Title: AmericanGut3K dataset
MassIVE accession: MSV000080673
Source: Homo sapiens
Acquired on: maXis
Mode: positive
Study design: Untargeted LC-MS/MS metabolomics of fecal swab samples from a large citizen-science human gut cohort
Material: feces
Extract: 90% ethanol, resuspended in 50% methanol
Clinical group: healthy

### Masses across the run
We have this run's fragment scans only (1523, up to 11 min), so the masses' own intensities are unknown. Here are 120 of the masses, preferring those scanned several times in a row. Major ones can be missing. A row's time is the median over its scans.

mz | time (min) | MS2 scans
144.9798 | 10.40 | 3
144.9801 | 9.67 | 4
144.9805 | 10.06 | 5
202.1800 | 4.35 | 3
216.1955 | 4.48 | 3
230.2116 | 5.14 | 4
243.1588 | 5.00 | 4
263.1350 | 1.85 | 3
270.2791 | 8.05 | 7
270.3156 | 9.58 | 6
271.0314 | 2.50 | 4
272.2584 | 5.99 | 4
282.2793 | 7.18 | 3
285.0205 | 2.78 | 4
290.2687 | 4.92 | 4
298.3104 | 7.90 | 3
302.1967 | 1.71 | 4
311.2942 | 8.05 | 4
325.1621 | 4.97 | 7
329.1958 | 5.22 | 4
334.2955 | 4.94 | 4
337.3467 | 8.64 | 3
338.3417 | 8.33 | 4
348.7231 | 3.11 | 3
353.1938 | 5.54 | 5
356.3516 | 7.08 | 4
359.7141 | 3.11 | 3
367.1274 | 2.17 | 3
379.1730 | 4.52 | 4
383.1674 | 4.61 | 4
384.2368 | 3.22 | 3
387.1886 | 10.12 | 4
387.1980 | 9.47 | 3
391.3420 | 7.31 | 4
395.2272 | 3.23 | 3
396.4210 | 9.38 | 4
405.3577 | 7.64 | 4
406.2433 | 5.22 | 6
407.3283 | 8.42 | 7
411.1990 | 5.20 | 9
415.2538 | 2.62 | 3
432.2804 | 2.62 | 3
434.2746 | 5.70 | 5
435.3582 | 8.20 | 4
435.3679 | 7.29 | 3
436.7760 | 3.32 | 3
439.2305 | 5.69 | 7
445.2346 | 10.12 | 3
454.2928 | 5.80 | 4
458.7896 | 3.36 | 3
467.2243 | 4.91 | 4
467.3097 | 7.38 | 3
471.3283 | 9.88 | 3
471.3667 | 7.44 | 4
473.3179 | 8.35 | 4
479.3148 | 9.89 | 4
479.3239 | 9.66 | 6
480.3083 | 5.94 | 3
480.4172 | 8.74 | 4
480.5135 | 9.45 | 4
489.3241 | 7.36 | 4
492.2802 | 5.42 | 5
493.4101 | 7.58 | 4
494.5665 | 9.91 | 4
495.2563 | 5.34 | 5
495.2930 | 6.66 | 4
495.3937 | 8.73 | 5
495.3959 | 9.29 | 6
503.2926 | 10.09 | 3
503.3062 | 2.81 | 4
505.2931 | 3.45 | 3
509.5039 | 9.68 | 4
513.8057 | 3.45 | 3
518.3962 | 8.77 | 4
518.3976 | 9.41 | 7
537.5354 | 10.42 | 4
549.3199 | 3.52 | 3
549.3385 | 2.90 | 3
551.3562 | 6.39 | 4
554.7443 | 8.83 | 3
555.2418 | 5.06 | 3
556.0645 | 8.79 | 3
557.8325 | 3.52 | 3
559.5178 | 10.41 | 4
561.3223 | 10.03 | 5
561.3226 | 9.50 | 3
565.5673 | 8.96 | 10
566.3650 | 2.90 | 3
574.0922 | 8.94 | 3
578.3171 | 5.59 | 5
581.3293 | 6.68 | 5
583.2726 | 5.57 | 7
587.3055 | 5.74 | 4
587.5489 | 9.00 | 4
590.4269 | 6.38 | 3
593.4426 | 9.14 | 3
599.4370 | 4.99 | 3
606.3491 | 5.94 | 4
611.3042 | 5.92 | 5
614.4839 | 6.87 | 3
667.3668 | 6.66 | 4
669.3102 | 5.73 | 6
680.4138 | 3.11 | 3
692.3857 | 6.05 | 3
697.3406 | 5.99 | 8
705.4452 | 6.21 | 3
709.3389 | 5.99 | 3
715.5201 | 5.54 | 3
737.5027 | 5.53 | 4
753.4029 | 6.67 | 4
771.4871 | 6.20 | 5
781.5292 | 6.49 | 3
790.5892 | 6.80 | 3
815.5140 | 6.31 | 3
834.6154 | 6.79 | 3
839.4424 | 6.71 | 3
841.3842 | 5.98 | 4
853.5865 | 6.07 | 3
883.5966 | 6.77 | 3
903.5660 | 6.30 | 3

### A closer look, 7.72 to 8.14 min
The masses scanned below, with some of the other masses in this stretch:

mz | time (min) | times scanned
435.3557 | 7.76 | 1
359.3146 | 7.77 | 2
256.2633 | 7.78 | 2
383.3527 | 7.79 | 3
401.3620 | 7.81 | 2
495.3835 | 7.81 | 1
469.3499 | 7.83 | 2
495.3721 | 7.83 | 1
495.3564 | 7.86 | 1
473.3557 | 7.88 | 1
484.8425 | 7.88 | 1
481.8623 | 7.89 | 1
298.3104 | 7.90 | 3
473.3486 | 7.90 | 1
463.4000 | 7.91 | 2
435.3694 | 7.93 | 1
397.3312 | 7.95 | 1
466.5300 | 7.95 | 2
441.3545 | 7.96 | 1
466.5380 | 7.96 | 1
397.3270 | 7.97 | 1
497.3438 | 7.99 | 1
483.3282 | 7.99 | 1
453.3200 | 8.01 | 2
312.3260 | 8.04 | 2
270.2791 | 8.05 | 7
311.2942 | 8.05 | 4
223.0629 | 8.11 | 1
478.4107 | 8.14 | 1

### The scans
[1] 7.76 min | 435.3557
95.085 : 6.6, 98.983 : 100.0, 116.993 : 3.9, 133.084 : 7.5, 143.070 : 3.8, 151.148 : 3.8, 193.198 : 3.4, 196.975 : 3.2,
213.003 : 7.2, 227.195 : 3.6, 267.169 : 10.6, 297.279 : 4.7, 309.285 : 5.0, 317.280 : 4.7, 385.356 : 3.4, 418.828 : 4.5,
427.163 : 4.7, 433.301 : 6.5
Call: Ion formula probably C24H48N2NaO3+. A better scan would help confirm this.

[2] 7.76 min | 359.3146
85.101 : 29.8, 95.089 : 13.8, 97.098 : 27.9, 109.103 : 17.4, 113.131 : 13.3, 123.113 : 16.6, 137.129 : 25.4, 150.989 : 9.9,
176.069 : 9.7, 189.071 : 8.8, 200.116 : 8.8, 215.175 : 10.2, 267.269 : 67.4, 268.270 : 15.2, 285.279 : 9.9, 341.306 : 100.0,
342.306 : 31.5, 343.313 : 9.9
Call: Ion formula C21H43O4+; adduct and structure open. A better scan would help confirm this.
Assigned peaks: 85.101 C6H13+; 267.269 C18H35O+ loss of C3H8O3; 285.279 C18H37O2+ loss of C3H6O2; 341.306 C21H41O3+ loss of H2O

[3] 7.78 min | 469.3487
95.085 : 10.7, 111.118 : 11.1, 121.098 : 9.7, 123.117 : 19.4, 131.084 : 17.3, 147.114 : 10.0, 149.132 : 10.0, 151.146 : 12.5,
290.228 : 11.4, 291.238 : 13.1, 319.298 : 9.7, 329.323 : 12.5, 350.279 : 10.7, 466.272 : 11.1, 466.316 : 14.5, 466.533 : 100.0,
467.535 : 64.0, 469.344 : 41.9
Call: Fragments with one fitting formula: 149.132 C11H17+, 123.117 C9H15+, 95.085 C7H11+. No formula scored well. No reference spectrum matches.

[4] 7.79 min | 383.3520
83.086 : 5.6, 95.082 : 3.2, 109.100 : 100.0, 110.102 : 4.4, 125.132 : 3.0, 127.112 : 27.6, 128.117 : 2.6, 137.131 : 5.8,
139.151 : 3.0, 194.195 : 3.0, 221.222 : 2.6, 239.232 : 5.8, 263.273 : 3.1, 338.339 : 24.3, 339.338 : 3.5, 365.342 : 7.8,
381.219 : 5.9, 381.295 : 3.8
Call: C24H47O3+; most likely C24H46O3 as [M+H]+. No structure assigned.
Assigned peaks: 83.086 C6H11+; 109.100 C8H13+; 127.112 C8H15O+; 365.342 C24H45O2+ loss of H2O

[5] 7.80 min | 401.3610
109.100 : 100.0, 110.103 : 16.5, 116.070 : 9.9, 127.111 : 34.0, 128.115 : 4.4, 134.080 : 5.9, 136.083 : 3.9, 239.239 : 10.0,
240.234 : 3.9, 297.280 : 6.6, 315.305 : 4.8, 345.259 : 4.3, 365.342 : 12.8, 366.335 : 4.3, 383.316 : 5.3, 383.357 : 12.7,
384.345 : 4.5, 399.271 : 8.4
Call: Ion formula probably C24H49O4+. This ion alone may not settle the call.
Assigned peaks: 109.100 C8H13+; 127.111 C8H15O+; 315.305 C23H39+; 365.342 C24H45O2+ loss of 2 H2O

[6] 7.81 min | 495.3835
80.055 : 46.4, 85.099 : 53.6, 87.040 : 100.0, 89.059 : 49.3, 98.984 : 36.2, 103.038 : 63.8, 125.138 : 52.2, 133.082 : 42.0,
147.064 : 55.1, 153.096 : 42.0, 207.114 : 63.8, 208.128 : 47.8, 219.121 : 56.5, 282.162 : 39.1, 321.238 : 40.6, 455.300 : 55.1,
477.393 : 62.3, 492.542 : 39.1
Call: Fragments with one fitting formula: 89.059 C4H9O2+. Often a marker: 89.059 (polyethylene glycol unit); isomers are possible. No formula scored well. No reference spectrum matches.

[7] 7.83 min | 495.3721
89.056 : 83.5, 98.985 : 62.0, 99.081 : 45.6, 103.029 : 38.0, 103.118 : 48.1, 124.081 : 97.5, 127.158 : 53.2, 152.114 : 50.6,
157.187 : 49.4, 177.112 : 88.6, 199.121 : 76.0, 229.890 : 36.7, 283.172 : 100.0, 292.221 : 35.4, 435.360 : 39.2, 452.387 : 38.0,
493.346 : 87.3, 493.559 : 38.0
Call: Fragments with one fitting formula: 99.081 C6H11O+. No formula scored well. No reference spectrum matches.

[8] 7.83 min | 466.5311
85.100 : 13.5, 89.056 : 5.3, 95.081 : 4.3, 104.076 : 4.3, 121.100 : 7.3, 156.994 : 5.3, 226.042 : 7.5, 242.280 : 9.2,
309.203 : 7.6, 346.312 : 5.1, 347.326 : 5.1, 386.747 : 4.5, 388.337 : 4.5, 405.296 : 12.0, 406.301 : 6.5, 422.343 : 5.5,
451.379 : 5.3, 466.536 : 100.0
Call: Ion formula probably C32H68N+. A better scan would help confirm this.

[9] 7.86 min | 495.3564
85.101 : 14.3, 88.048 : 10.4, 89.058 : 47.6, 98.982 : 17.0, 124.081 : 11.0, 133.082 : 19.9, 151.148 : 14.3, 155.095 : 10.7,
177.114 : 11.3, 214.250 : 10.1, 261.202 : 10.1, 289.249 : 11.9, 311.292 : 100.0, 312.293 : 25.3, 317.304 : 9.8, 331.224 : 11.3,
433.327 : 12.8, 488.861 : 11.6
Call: Ion formula probably C24H52N2O6P+. A better scan would help confirm this.

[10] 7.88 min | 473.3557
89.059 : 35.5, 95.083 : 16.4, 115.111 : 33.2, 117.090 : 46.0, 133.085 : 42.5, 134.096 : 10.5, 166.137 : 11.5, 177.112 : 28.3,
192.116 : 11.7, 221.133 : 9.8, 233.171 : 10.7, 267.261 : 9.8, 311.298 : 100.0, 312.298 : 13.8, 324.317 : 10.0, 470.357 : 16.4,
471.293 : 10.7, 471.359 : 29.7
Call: Fragments with one fitting formula: 134.096 C9H12N+, 89.059 C4H9O2+. Often a marker: 89.059 (polyethylene glycol unit); isomers are possible. No formula scored well. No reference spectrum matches.

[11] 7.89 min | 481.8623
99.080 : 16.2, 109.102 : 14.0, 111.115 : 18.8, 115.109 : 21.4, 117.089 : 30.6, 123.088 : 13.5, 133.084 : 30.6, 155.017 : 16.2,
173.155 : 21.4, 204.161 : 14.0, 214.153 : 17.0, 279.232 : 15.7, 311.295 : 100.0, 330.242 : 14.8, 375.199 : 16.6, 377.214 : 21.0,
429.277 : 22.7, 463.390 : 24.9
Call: Fragments with one fitting formula: 109.102 C8H13+. No formula scored well. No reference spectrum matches.

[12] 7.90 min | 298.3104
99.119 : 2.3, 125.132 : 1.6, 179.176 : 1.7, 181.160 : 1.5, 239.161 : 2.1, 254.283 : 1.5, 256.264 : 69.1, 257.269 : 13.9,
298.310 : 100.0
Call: C19H40NO+; most likely C19H39NO as [M+H]+. No structure assigned.
Assigned peaks: 256.264 C16H34NO+ loss of C3H6; 298.310 C19H40NO+ (precursor)

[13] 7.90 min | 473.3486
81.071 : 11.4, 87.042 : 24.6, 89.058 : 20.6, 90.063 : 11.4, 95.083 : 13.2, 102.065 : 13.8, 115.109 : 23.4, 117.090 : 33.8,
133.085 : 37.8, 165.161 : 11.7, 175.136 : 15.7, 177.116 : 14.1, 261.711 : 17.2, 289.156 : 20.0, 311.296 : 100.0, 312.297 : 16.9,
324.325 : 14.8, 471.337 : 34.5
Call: Ion formula probably C26H49O7+. A better scan would help confirm this.

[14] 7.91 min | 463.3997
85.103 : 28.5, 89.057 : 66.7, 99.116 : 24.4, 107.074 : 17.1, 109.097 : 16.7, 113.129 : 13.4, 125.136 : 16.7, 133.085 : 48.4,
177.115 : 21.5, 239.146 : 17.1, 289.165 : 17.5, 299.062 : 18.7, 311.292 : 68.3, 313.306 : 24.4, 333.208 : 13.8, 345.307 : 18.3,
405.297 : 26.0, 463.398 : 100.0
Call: Ion formula probably C26H55O6+. Much of the strong signal is not assigned to this ion.

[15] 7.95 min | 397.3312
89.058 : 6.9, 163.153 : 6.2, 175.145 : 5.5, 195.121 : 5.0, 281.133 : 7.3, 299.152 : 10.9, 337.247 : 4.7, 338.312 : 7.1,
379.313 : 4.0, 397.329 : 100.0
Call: Ion formula probably C22H46NaO4+. This ion alone may not settle the call.

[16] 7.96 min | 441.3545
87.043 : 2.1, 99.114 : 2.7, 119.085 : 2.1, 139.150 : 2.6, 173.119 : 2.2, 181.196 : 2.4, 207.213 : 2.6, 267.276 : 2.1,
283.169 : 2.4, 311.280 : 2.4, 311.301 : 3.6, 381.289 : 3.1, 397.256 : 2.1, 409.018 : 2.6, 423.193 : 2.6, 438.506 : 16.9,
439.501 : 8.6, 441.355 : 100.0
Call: Ion formula probably C26H49O5+. A better scan would help confirm this.

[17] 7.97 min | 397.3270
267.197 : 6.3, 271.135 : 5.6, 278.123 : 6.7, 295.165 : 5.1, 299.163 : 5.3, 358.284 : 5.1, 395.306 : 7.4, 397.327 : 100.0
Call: Ion formula C22H46NaO4+; adduct and structure open. This ion alone may not settle the call.

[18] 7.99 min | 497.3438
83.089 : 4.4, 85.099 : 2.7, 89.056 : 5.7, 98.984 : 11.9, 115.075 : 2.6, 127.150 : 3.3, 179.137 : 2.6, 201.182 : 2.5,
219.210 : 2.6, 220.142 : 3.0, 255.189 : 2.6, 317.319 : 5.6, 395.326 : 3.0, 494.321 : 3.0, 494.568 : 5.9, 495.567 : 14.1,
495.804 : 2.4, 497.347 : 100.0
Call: Ion formula probably C28H49O7+. A better scan would help confirm this.

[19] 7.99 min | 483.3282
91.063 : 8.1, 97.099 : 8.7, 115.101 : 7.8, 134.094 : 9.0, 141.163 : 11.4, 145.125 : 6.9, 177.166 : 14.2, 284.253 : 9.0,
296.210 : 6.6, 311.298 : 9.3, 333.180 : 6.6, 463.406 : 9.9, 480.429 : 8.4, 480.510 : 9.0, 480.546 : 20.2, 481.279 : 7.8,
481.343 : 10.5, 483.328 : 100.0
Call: Ion formula probably C25H48NaO7+. This ion alone may not settle the call.

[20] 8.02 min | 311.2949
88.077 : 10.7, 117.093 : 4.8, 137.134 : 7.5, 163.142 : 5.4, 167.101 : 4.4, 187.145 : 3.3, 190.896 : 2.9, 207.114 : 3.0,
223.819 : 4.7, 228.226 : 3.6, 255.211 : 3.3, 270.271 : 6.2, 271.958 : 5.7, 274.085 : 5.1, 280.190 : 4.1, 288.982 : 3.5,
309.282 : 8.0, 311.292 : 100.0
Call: Ion formula C20H39O2+; adduct and structure open. A better scan would help confirm this.

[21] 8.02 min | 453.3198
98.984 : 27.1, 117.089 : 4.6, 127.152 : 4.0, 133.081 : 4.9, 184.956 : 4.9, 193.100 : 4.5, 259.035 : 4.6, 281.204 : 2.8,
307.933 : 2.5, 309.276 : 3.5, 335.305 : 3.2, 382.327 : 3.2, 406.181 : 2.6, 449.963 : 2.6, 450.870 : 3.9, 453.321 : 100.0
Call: Ion formula probably C26H45O6+. A better scan would help confirm this.

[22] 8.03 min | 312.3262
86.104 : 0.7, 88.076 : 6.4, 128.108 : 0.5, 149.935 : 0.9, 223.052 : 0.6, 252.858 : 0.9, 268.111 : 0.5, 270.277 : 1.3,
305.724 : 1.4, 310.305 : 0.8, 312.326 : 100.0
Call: Ion formula probably C20H42NO+.
Assigned peaks: 88.076 C4H10NO+; 128.108 C7H14NO+; 312.326 C20H42NO+ (precursor)
Possible structures for C20H41NO [M+H]+ (probability): 14% 4-hexadecylmorpholine, CCCCCCCCCCCCCCCCN1CCOCC1; 86% not listed

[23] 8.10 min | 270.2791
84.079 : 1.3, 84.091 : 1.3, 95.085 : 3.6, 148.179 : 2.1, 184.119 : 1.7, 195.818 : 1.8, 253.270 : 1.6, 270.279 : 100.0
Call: Ion formula probably C17H36NO+.

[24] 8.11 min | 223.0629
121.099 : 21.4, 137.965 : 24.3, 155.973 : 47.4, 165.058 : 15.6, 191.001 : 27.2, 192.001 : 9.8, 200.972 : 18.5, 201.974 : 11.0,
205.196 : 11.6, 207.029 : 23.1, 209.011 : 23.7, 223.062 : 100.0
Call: Ion formula probably C9H19S3+. A better scan would help confirm this. Much of the strong signal is not assigned to this ion.

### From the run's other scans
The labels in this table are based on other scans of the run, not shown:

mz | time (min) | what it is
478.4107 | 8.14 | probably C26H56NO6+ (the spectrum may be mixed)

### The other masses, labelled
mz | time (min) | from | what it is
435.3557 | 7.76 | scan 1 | tentatively C24H48N2NaO3+
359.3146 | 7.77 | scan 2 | probably C21H43O4+
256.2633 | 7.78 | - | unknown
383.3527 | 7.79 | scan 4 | probably C24H46O3 [M+H]+
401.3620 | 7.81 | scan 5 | tentatively C24H49O4+
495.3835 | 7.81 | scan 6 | unknown
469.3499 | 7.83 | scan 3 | unknown
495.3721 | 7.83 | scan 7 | unknown
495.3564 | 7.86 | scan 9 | tentatively C24H52N2O6P+
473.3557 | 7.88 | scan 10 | unknown
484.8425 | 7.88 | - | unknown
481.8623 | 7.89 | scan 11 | unknown
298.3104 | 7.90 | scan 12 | probably C19H39NO [M+H]+
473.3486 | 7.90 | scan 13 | tentatively C26H49O7+
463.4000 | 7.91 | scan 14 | tentatively C26H55O6+ (the spectrum may be mixed)
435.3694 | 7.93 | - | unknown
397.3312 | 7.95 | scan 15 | tentatively C22H46NaO4+
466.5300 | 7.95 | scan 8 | tentatively C32H68N+
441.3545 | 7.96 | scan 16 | tentatively C26H49O5+
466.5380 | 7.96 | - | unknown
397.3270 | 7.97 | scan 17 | probably C22H46NaO4+
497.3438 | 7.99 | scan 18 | tentatively C28H49O7+
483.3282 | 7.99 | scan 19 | tentatively C25H48NaO7+
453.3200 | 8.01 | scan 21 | tentatively C26H45O6+
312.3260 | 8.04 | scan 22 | tentatively C20H42NO+
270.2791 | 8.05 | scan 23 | tentatively C17H36NO+
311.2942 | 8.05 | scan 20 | probably C20H39O2+
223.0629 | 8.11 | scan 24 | tentatively C9H19S3+ (the spectrum may be mixed)